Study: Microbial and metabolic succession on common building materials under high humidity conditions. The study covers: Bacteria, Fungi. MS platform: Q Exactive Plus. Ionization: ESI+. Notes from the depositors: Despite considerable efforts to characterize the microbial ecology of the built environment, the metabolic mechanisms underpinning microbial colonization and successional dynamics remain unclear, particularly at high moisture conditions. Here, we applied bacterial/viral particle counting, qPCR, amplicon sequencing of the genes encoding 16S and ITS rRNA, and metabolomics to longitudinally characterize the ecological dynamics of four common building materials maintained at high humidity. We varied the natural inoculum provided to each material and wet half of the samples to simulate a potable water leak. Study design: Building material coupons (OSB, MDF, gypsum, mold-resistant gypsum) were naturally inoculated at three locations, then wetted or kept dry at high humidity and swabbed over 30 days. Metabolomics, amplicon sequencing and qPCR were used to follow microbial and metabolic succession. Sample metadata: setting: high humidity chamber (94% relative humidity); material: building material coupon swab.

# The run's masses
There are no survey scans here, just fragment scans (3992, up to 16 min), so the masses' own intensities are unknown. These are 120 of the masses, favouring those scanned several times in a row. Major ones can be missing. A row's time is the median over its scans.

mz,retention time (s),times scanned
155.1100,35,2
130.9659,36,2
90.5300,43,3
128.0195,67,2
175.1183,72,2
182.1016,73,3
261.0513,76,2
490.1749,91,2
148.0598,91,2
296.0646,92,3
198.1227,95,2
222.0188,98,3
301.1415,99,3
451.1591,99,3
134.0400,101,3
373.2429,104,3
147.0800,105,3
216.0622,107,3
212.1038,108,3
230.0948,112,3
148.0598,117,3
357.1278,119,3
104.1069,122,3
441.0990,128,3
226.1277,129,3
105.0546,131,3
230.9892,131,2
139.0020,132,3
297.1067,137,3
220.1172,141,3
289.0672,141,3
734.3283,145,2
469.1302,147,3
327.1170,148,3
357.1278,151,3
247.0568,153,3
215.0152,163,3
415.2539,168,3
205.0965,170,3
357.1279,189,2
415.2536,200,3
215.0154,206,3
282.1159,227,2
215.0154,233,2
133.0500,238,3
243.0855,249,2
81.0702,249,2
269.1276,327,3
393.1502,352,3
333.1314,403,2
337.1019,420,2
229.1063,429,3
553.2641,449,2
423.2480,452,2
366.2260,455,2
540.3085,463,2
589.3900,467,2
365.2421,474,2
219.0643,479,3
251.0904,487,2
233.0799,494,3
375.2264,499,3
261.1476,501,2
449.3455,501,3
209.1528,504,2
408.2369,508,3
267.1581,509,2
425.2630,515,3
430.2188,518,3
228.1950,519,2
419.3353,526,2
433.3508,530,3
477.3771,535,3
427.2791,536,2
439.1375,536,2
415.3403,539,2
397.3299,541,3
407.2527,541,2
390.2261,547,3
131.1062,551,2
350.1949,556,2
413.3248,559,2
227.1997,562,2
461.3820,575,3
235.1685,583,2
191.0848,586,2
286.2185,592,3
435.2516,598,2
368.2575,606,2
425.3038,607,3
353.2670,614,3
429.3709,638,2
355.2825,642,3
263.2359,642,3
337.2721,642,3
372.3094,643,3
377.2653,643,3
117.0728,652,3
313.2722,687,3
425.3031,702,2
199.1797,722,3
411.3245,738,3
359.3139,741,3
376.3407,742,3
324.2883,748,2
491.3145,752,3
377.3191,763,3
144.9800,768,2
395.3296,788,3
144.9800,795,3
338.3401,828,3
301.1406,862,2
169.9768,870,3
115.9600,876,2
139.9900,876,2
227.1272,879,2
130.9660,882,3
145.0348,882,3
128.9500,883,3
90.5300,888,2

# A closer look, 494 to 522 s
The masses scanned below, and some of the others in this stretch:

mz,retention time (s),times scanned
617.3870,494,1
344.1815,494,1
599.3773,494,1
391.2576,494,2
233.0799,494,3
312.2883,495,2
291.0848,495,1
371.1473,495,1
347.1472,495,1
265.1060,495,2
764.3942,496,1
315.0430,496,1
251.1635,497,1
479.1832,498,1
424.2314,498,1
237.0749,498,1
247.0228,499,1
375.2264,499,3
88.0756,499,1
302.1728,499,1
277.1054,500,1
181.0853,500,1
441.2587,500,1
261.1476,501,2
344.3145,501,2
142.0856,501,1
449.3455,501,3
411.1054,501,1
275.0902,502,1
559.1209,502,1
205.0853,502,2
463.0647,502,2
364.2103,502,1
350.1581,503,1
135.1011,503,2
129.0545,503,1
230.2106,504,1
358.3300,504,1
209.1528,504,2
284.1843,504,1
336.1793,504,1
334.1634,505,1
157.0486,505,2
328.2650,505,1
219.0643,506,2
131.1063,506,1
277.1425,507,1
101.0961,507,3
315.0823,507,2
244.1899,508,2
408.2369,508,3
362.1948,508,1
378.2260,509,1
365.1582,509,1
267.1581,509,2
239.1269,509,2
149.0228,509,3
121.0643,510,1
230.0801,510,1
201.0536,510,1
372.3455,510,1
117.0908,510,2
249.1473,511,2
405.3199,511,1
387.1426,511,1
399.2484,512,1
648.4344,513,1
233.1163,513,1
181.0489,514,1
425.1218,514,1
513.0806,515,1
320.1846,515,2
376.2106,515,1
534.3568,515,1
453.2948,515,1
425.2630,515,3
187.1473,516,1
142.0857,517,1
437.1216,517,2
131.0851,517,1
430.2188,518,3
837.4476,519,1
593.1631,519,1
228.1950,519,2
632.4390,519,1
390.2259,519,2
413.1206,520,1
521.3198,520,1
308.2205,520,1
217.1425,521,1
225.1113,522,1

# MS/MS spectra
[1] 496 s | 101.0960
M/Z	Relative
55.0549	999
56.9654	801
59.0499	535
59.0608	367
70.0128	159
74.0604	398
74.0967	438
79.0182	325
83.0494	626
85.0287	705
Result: Ion formula probably C6H13O+. This scan alone may not settle the call. Much of the strong signal is not assigned to this ion.

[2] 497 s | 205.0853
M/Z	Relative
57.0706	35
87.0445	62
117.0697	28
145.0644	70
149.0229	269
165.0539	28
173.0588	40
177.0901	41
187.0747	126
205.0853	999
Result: The ion is C12H13O3+.
Assigned peaks: 57.0706: C4H9+ loss of C8H4O3 | 87.0445: C4H7O2+ loss of C8H6O | 117.0697: C9H9+ loss of C3H4O3 | 145.0644: C10H9O+ loss of C2H4O2 | 149.0229: C8H5O3+ loss of C4H8 | 165.0539: C9H9O3+ loss of C3H4 | 173.0588: C11H9O2+ loss of CH4O | 177.0901: C11H13O2+ loss of CO | 187.0747: C12H11O2+ loss of H2O | 205.0853: precursor

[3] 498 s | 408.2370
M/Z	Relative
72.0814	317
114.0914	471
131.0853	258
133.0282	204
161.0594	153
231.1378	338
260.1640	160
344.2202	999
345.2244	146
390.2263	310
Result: [M+H]+ of C22H33NO6; best candidate, uncertain: Berkedrimane B, CC(=O)NC(C(=O)OC1CCC(C)(C)C2CC=C3C(=O)OCC3(O)C12C)C(C)C.
Chance of each structure for C22H33NO6 [M+H]+: Berkedrimane B, CC(=O)NC(C(=O)OC1CCC(C)(C)C2CC=C3C(=O)OCC3(O)C12C)C(C)C, p=52% | Minioluteumide D, CC(=O)NC(C(=O)OC1CCC(C)(C)C2CC(O)C3=C(COC3=O)C12C)C(C)C, p=9% | Minioluteumide E, CC(=O)NC(C(=O)OC1CC2C(C)(C)CCC(O)C2(C)C2=C1C(=O)OC2)C(C)C, p=6% | CC(=O)NC(C(=O)OC1CCC(C)(C)C2C(O)C=C3C(=O)OCC3C12C)C(C)C (in silico), p=3% | other, p=30%
Assigned peaks: 72.0814: C4H10N+ | 114.0914: C6H12NO+ | 131.0853: C10H11+ | 133.0282: C8H5O2+ | 161.0594: C10H9O2+ | 231.1378: C15H19O2+ loss of C7H15NO4 | 260.1640: C16H22NO2+ loss of C6H12O4 | 390.2263: C22H32NO5+ loss of H2O

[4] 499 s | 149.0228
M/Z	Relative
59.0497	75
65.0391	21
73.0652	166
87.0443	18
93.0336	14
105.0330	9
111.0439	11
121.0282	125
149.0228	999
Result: The ion is C8H5O3+.

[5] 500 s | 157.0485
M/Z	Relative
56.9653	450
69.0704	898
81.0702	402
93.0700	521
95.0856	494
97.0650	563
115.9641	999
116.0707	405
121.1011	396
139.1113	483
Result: Ion formula probably C7H9O4+. This scan alone may not settle the call. Much of the strong signal is not assigned to this ion.

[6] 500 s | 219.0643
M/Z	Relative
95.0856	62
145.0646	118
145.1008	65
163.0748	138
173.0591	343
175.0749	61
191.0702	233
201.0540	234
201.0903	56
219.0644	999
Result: The ion is C12H11O4+.
Assigned peaks: 145.0646: C10H9O+ loss of C2H2O3 | 163.0748: C10H11O2+ loss of C2O2 | 173.0591: C11H9O2+ loss of CH2O2 | 175.0749: C11H11O2+ loss of CO2 | 191.0702: C11H11O3+ loss of CO | 201.0540: C12H9O3+ loss of H2O | 219.0644: precursor

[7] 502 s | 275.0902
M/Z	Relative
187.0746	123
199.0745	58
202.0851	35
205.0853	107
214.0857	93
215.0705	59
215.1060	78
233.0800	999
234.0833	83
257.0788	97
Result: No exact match. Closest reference: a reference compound, CC(=O)CC1C(=O)C(=O)c2c(O)cccc2C1=O ([M+H]+ 247.0601), shifted by +28.0313 (+C2H4). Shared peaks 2, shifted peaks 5. So [M+H]+ of C15H14O5. The scaffold is a hypothesis.
Assigned peaks: 187.0746: C12H11O2+ loss of C3H4O3 | 205.0853: C12H13O3+ loss of C3H2O2 | 215.0705: C13H11O3+ loss of C2H4O2 | 233.0800: C13H13O4+ loss of C2H2O

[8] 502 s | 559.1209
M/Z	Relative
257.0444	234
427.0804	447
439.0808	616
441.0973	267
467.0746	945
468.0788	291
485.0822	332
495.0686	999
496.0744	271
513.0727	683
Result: C30H23O11+; most likely C30H22O11 as [M+H]+. No structure assigned.
Assigned peaks: 257.0444: C14H9O5+ | 427.0804: C25H15O7+ loss of C5H8O4 | 439.0808: C26H15O7+ loss of C4H8O4 | 441.0973: C26H17O7+ loss of C4H6O4 | 467.0746: C27H15O8+ loss of C3H8O3 | 495.0686: C28H15O9+

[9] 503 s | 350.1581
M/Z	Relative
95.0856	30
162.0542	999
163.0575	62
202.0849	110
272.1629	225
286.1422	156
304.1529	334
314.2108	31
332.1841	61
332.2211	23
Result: The ion is C18H24NO6+.
Assigned peaks: 162.0542: C9H8NO2+ loss of C9H16O4 | 286.1422: C14H22O6+• | 304.1529: C17H22NO4+ loss of CH2O2

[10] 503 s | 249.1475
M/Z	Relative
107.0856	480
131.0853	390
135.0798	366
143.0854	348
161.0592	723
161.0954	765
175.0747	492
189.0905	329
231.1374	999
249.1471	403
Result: The ion is C15H21O3+. Possibly formed in the source.
Assigned peaks: 107.0856: C8H11+ loss of C7H10O3 | 131.0853: C10H11+ loss of C5H10O3 | 135.0798: C9H11O+ loss of C6H10O2 | 143.0854: C11H11+ loss of C4H10O3 | 161.0592: C10H9O2+ loss of C5H12O | 161.0954: C11H13O+ loss of C4H8O2 | 175.0747: C11H11O2+ loss of C4H10O | 189.0905: C12H13O2+ loss of C3H8O | 231.1374: C15H19O2+ loss of H2O | 249.1471: precursor

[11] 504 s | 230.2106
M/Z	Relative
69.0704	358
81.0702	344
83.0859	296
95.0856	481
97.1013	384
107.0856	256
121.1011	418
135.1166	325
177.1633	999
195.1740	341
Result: The ion is C13H28NO2+. Likely class: Fatty Acyls.
Assigned peaks: 69.0704: C5H9+ loss of C8H19NO2 | 81.0702: C6H9+ | 83.0859: C6H11+ loss of C7H17NO2 | 95.0856: C7H11+ | 97.1013: C7H13+ loss of C6H15NO2 | 107.0856: C8H11+ | 121.1011: C9H13+ | 135.1166: C10H15+ | 177.1633: C13H21+ loss of 2 H2O + NH3 | 195.1740: C13H23O+ loss of H2O + NH3

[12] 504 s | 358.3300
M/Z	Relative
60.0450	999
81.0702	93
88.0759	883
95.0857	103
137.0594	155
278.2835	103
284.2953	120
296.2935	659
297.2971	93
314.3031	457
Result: The ion is C21H44NO3+.
Assigned peaks: 60.0450: C2H6NO+ | 81.0702: C6H9+ | 88.0759: C4H10NO+ | 95.0857: C7H11+ | 278.2835: C19H36N+ | 284.2953: C18H38NO+ loss of C3H6O2 | 296.2935: C19H38NO+ loss of C2H6O2

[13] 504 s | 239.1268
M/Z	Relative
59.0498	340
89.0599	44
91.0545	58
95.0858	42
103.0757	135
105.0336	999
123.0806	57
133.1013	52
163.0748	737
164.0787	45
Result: C13H19O4+; most likely C13H18O4 as [M+H]+. No structure assigned.
Chance of each structure for C13H18O4 [M+H]+: 2-[2-(2-methoxyethoxy)ethoxy]-1-phenylethanone, COCCOCCOCC(=O)c1ccccc1, p=14% | 1-(2-hydroxypropoxy)propan-2-yl benzoate, CC(O)COCC(C)OC(=O)c1ccccc1, p=9% | other, p=77%
Assigned peaks: 59.0498: C3H7O+ loss of C10H12O3 | 89.0599: C4H9O2+ loss of C9H10O2 | 91.0545: C7H7+ loss of C6H12O4 | 95.0858: C7H11+ loss of C6H8O4 | 103.0757: C5H11O2+ loss of C8H8O2 | 105.0336: C7H5O+ loss of C6H14O3 | 123.0806: C8H11O+ loss of C5H8O3 | 133.1013: C10H13+ loss of C3H6O4 | 163.0748: C10H11O2+ loss of C3H8O2

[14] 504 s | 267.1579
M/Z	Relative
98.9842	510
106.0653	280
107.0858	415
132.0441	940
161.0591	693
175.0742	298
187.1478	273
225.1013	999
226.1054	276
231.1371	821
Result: C15H23O4+; most likely C15H22O4 as [M+H]+. No structure assigned. Much of the strong signal is not assigned to this ion.

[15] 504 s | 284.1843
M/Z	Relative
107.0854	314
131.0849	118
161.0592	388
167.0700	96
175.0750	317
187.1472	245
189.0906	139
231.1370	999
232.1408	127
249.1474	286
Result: C15H26NO4+; most likely C15H22O4 as [M+NH4]+. No structure assigned.
Assigned peaks: 107.0854: C8H11+ loss of C7H15NO4 | 131.0849: C10H11+ | 167.0700: C9H11O3+ loss of C6H15NO | 187.1472: C14H19+ | 189.0906: C12H13O2+ | 231.1370: C15H19O2+ loss of 2 H2O + NH3 | 249.1474: C15H21O3+ loss of H2O + NH3

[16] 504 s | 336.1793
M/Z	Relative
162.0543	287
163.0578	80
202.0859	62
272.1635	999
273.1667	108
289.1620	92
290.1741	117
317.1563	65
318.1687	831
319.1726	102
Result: The ion is C18H26NO5+.
Assigned peaks: 162.0543: C9H8NO2+ loss of C9H18O3 | 202.0859: C12H12NO2+ loss of C6H14O3 | 272.1635: C17H22NO2+ loss of CH2O2 + H2O | 290.1741: C17H24NO3+ loss of CH2O2 | 318.1687: C18H24NO4+ loss of H2O

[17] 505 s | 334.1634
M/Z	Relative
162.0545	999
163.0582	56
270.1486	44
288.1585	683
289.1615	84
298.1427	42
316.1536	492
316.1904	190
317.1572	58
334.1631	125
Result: C18H24NO5+; most likely C18H23NO5 as [M+H]+. No structure assigned.
Assigned peaks: 162.0545: C9H8NO2+ loss of C9H16O3 | 270.1486: C17H20NO2+ loss of CH2O2 + H2O | 288.1585: C17H22NO3+ loss of CH2O2 | 298.1427: C18H20NO3+ loss of 2 H2O | 316.1536: C18H22NO4+ loss of H2O | 334.1631: precursor

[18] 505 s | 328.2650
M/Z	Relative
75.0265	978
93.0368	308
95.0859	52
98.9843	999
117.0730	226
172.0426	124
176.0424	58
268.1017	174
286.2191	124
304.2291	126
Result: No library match. No formula scored well. Neutral losses: C3H6 to 286.2191. Low-mass fragments fit 95.0859 C7H11+.

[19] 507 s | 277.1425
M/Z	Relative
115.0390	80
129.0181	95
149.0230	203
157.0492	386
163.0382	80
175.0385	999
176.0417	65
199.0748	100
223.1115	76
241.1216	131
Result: The ion is C16H21O4+.
Assigned peaks: 115.0390: C5H7O3+ loss of C11H14O | 129.0181: C5H5O4+ loss of C11H16 | 149.0230: C8H5O3+ loss of C8H16O | 157.0492: C7H9O4+ loss of C9H12 | 163.0382: C9H7O3+ loss of C7H14O | 175.0385: C10H7O3+ loss of C6H14O | 199.0748: C13H11O2+ | 223.1115: C16H15O+ loss of 3 H2O | 241.1216: C16H17O2+ loss of 2 H2O

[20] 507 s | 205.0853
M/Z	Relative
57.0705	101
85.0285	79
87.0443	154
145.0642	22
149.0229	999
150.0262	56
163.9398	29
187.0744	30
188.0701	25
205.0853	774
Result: The ion is C12H13O3+.
Assigned peaks: 57.0705: C4H9+ loss of C8H4O3 | 85.0285: C4H5O2+ loss of C8H8O | 87.0443: C4H7O2+ loss of C8H6O | 149.0229: C8H5O3+ loss of C4H8 | 205.0853: precursor

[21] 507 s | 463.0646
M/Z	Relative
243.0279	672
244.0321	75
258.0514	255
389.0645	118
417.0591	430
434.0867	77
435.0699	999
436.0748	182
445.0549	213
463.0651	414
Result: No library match. No formula scored well. Neutral losses: H2O to 445.0549, CO to 435.0699, C2H2O3 to 389.0645.

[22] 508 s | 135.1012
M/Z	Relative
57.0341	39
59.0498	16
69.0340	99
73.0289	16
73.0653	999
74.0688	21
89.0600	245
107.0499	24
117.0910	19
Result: Likely 2-(2-Ethoxyethoxy)ethanol, CCOCCOCCO (C6H14O3, [M+H]+). Likely class: Organooxygen compounds.
Chance of each structure for C6H14O3 [M+H]+: 2-(2-Ethoxyethoxy)ethanol, CCOCCOCCO, p=80% | other, p=20%
Assigned peaks: 69.0340: C4H5O+ | 73.0653: C4H9O+ from *CCOCC | 89.0600: C4H9O2+ loss of C2H6O

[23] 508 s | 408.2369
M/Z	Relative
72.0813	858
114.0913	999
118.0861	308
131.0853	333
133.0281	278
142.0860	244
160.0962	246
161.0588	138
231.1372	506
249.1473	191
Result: C22H34NO6+; most likely C22H33NO6 as [M+H]+. No structure assigned. Likely class: Naphthofurans.
Chance of each structure for C22H33NO6 [M+H]+: Berkedrimane B, CC(=O)NC(C(=O)OC1CCC(C)(C)C2CC=C3C(=O)OCC3(O)C12C)C(C)C, p=19% | Minioluteumide E, CC(=O)NC(C(=O)OC1CC2C(C)(C)CCC(O)C2(C)C2=C1C(=O)OC2)C(C)C, p=3% | other, p=78%
Assigned peaks: 72.0813: C4H10N+ | 114.0913: C6H12NO+ | 118.0861: C5H12NO2+ | 131.0853: C10H11+ | 133.0281: C8H5O2+ | 142.0860: C7H12NO2+ | 160.0962: C7H14NO3+ | 161.0588: C10H9O2+ | 231.1372: C15H19O2+ loss of C7H15NO4 | 249.1473: C15H21O3+ loss of C7H13NO3

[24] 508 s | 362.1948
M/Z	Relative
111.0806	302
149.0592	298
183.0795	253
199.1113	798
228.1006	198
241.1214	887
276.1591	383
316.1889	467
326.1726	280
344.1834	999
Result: C20H28NO5+; most likely C20H27NO5 as [M+H]+. No structure assigned.
Assigned peaks: 111.0806: C7H11O+ | 149.0592: C9H9O2+ | 183.0795: C13H11O+ loss of C7H17NO4 | 199.1113: C14H15O+ loss of C6H13NO4 | 241.1214: C16H17O2+ loss of C4H11NO3 | 276.1591: C16H22NO3+ loss of C4H6O2

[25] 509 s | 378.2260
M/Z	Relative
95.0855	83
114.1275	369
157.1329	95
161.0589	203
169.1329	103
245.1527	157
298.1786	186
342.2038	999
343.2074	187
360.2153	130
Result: Ion formula probably C21H32NO5+.

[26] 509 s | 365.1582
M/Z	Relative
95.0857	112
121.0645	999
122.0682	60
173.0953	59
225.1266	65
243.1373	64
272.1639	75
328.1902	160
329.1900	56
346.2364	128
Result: Ion formula probably C19H25O7+.
Assigned peaks: 95.0857: C7H11+ | 121.0645: C8H9O+ | 173.0953: C12H13O+ loss of C7H12O6 | 225.1266: C16H17O+ loss of C3H8O6 | 243.1373: C16H19O2+ loss of C3H6O5

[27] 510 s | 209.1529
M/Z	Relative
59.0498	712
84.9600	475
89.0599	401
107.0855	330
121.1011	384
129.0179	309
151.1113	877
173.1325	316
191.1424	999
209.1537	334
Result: The ion is C13H21O2+.
Assigned peaks: 59.0498: C3H7O+ loss of C10H14O | 107.0855: C8H11+ loss of C5H10O2 | 121.1011: C9H13+ loss of C4H8O2 | 151.1113: C10H15O+ loss of C3H6O | 173.1325: C13H17+ loss of 2 H2O | 191.1424: C13H19O+ loss of H2O | 209.1537: precursor

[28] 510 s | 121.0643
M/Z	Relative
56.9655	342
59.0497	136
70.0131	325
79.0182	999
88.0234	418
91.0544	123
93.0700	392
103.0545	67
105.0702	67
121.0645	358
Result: The ion is C8H9O+.
Assigned peaks: 79.0182: C5H3O+ loss of C3H6 | 91.0544: C7H7+ loss of CH2O | 93.0700: C7H9+ loss of CO | 103.0545: C8H7+ loss of H2O | 121.0645: precursor

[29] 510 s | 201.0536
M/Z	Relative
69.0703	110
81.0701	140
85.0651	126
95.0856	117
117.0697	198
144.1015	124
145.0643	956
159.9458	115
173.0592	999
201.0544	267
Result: The ion is C12H9O3+.
Assigned peaks: 117.0697: C9H9+ loss of C3O3 | 145.0643: C10H9O+ loss of C2O2 | 173.0592: C11H9O2+ loss of CO | 201.0544: precursor

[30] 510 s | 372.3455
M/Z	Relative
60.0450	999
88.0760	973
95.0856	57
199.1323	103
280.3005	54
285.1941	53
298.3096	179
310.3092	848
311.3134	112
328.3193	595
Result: Ion formula probably C22H46NO3+.
Assigned peaks: 60.0450: C2H6NO+ | 88.0760: C4H10NO+ | 95.0856: C7H11+ | 199.1323: C11H19O3+ | 280.3005: C19H38N+ loss of C3H8O3 | 298.3096: C19H40NO+ loss of C3H6O2 | 310.3092: C20H40NO+ loss of C2H6O2 | 328.3193: C20H42NO2+ loss of C2H4O

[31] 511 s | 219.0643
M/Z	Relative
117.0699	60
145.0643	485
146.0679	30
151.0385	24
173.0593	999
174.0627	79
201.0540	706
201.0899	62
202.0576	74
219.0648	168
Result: The ion is C12H11O4+.
Assigned peaks: 117.0699: C9H9+ loss of C3H2O4 | 145.0643: C10H9O+ loss of C2H2O3 | 173.0593: C11H9O2+ loss of CH2O2 | 201.0540: C12H9O3+ loss of H2O | 219.0648: precursor

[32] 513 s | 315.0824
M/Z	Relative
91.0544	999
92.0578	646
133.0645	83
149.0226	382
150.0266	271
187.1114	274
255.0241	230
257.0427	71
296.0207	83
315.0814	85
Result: C15H16NaO6+; most likely C15H16O6 as [M+Na]+. No structure assigned. Another ion of the same compound would help confirm this.
Assigned peaks: 91.0544: C7H7+ | 133.0645: C9H9O+ loss of C6H7NaO5 | 149.0226: C8H5O3+ loss of C7H11NaO3 | 187.1114: C13H15O+ loss of C2HNaO5 | 257.0427: C12H10NaO5+ loss of C3H6O | 315.0814: precursor

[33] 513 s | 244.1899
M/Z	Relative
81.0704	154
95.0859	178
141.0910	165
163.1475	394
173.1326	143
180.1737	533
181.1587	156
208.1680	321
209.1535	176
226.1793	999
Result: C13H26NO3+; most likely C13H25NO3 as [M+H]+. No structure assigned.
Chance of each structure for C13H25NO3 [M+H]+: 13-amino-13-oxotridecanoic acid, NC(=O)CCCCCCCCCCCC(=O)O (in silico), p=21% | other, p=79%
Assigned peaks: 81.0704: C6H9+ loss of C7H17NO3 | 95.0859: C7H11+ loss of C6H15NO3 | 141.0910: C8H13O2+ loss of C5H13NO | 163.1475: C12H19+ | 173.1326: C13H17+ | 180.1737: C12H22N+ loss of CH2O2 + H2O | 181.1587: C12H21O+ loss of CH5NO2 | 209.1535: C13H21O2+ loss of H2O + NH3 | 226.1793: C13H24NO2+ loss of H2O

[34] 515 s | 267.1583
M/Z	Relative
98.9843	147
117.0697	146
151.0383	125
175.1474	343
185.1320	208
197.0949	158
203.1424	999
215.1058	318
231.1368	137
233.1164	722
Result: C15H23O4+; most likely C15H22O4 as [M+H]+. No structure assigned.
Chance of each structure for C15H22O4 [M+H]+: CC(C)=C1CCC23COC(C2)C(O)(C(=O)O)CCC13, p=7% | Mukaadial, CC1(C)CCCC2(C)C1C(O)C=C(C=O)C2(O)C=O, p=4% | other, p=89%
Assigned peaks: 117.0697: C9H9+ loss of C6H14O4 | 151.0383: C8H7O3+ loss of C7H16O | 175.1474: C13H19+ loss of C2H4O4 | 185.1320: C14H17+ | 203.1424: C14H19O+ loss of CH2O2 + H2O | 215.1058: C14H15O2+ | 231.1368: C15H19O2+ loss of 2 H2O | 233.1164: C14H17O3+

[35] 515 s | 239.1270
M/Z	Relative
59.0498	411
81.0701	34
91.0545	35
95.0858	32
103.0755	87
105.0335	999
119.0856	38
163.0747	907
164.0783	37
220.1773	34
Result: C13H19O4+; most likely C13H18O4 as [M+H]+. No structure assigned.
Chance of each structure for C13H18O4 [M+H]+: 2-[2-(2-methoxyethoxy)ethoxy]-1-phenylethanone, COCCOCCOCC(=O)c1ccccc1, p=14% | 1-(2-hydroxypropoxy)propan-2-yl benzoate, CC(O)COCC(C)OC(=O)c1ccccc1, p=9% | other, p=77%
Assigned peaks: 59.0498: C3H7O+ loss of C10H12O3 | 103.0755: C5H11O2+ loss of C8H8O2 | 105.0335: C7H5O+ loss of C6H14O3 | 163.0747: C10H11O2+ loss of C3H8O2

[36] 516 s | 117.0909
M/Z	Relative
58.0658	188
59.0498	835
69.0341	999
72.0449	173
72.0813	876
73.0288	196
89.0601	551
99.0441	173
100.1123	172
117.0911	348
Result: The ion is C6H13O2+.
Assigned peaks: 59.0498: C3H7O+ loss of C3H6O | 69.0341: C4H5O+ | 73.0288: C3H5O2+ loss of C3H8 | 89.0601: C4H9O2+ loss of C2H4 | 117.0911: precursor

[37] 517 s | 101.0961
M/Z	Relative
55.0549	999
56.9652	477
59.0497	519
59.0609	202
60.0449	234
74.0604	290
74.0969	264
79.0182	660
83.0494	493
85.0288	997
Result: Ion formula probably C6H13O+. This scan alone may not settle the call. Much of the strong signal is not assigned to this ion.

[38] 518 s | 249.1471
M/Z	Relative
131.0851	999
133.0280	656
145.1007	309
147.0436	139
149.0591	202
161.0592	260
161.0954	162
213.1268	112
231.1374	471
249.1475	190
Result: This mass peaks at the same time as that of scan 14, and together they fit one molecule, C15H22O4, as [M+H]+ there and [M+H-H2O]+ here. So this ion is probably C15H21O3+.
Assigned peaks: 131.0851: C10H11+ loss of C5H10O3 | 133.0280: C8H5O2+ loss of C7H16O | 145.1007: C11H13+ loss of C4H8O3 | 147.0436: C9H7O2+ loss of C6H14O | 149.0591: C9H9O2+ loss of C6H12O | 161.0592: C10H9O2+ loss of C5H12O | 161.0954: C11H13O+ loss of C4H8O2 | 213.1268: C15H17O+ loss of 2 H2O | 231.1374: C15H19O2+ loss of H2O | 249.1475: precursor

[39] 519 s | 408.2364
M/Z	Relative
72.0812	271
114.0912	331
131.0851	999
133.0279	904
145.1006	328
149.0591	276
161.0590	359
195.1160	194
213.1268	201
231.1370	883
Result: The ion is C22H34NO6+. Likely class: Naphthofurans.
Assigned peaks: 72.0812: C4H10N+ | 114.0912: C6H12NO+ | 131.0851: C10H11+ | 133.0279: C8H5O2+ | 145.1006: C11H13+ | 149.0591: C9H9O2+ | 161.0590: C10H9O2+ | 195.1160: C15H15+ | 213.1268: C15H17O+ loss of C7H17NO5 | 231.1370: C15H19O2+ loss of C7H15NO4

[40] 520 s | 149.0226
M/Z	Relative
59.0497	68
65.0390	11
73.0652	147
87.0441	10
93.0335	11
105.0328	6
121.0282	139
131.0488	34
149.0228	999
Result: The ion is C8H5O3+. This scan alone may not settle the call.

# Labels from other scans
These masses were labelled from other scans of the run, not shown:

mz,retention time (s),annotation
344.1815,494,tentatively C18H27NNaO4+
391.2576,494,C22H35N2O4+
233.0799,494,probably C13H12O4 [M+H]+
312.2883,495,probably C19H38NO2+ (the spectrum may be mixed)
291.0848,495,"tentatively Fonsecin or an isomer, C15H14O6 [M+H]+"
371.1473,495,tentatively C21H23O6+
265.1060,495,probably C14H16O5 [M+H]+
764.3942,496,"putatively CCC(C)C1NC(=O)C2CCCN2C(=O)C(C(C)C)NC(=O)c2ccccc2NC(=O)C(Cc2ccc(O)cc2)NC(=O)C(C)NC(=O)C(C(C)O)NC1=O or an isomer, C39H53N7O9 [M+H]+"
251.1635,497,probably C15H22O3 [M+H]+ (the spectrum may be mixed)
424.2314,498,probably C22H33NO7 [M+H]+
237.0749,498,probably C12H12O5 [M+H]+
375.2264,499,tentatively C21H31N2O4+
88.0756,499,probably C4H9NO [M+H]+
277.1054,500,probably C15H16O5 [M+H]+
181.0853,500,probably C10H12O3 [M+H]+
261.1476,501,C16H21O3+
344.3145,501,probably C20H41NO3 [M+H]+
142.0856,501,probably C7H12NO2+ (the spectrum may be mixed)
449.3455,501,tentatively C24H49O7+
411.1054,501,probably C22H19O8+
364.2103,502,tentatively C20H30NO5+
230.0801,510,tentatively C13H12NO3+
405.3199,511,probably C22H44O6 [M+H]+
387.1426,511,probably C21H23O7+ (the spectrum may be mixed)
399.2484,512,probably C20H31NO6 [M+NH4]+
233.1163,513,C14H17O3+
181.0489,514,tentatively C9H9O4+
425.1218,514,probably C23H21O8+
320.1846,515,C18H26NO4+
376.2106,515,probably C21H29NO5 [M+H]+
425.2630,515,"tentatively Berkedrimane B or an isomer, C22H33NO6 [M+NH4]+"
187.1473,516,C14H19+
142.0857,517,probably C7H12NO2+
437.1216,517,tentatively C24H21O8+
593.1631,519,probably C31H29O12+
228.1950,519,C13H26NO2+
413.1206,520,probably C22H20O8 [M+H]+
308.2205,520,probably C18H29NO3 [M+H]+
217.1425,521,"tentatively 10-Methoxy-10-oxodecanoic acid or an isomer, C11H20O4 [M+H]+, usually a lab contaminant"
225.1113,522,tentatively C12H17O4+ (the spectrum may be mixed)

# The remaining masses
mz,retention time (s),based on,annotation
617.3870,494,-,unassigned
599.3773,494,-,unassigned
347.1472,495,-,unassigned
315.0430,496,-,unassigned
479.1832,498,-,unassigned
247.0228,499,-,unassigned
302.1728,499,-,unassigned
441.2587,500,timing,probably [M+NH4]+ of the molecule that gives 424.2314 (C22H33NO7)
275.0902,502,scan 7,probably C15H14O5 [M+H]+
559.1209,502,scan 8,probably C30H22O11 [M+H]+
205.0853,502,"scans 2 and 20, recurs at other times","C12H13O3+ (perhaps background, or a peak's tail)"
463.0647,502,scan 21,unassigned
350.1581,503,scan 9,C18H24NO6+
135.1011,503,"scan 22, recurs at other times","likely 2-(2-Ethoxyethoxy)ethanol, C6H14O3 [M+H]+, usually a lab contaminant (perhaps background, or a peak's tail)"
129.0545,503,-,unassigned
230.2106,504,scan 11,C13H28NO2+
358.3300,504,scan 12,C21H44NO3+
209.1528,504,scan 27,C13H21O2+
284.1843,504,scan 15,probably C15H22O4 [M+NH4]+
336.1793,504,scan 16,C18H26NO5+
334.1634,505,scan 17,probably C18H23NO5 [M+H]+
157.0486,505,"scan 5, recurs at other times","tentatively C7H9O4+ (the spectrum may be mixed) (perhaps background, or a peak's tail)"
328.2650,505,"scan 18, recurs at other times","unassigned (perhaps background, or a peak's tail)"
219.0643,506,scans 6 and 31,C12H11O4+
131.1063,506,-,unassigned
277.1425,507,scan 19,C16H21O4+
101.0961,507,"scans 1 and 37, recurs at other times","tentatively C6H13O+ (the spectrum may be mixed) (perhaps background, or a peak's tail)"
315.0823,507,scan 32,probably C15H16O6 [M+Na]+
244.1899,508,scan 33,probably C13H25NO3 [M+H]+
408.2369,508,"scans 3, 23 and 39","tentatively Berkedrimane B, C22H33NO6 [M+H]+"
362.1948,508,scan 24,probably C20H27NO5 [M+H]+
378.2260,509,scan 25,tentatively C21H32NO5+
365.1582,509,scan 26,tentatively C19H25O7+
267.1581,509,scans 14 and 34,probably C15H22O4 [M+H]+ (the spectrum may be mixed)
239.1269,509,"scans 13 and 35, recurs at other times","probably C13H18O4 [M+H]+ (perhaps background, or a peak's tail)"
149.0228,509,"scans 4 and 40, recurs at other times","probably C8H5O3+ (perhaps background, or a peak's tail)"
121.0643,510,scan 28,C8H9O+
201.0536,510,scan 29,C12H9O3+
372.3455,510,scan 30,tentatively C22H46NO3+
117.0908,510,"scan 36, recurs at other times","C6H13O2+ (perhaps background, or a peak's tail)"
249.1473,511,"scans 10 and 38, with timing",probably [M+H-H2O]+ of the molecule that gives 267.1581 (C15H22O4)
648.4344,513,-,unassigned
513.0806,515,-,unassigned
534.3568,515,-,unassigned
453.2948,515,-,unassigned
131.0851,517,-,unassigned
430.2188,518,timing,probably [M+Na]+ of the molecule that gives 425.2630 (tentatively Berkedrimane B or an isomer)
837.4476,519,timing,probably [2M+Na]+ of the molecule that gives 425.2630 (tentatively Berkedrimane B or an isomer)
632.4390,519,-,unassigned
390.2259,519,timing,probably [M+H-H2O]+ of the molecule that gives 425.2630 (tentatively Berkedrimane B or an isomer)
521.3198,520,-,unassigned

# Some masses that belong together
- At 498 s, 2 masses probably come from one molecule, C22H33NO7: 424.2314 [M+H]+ and 441.2587 [M+NH4]+.
- At 509 s, 2 masses probably come from one molecule, C15H22O4: 267.1581 [M+H]+ and 249.1473 [M+H-H2O]+.
- At 515 s, 4 masses probably come from one molecule, tentatively Berkedrimane B or an isomer (C22H33NO6): 425.2630 [M+NH4]+, 430.2188 [M+Na]+, 390.2259 [M+H-H2O]+ and 837.4476 [2M+Na]+.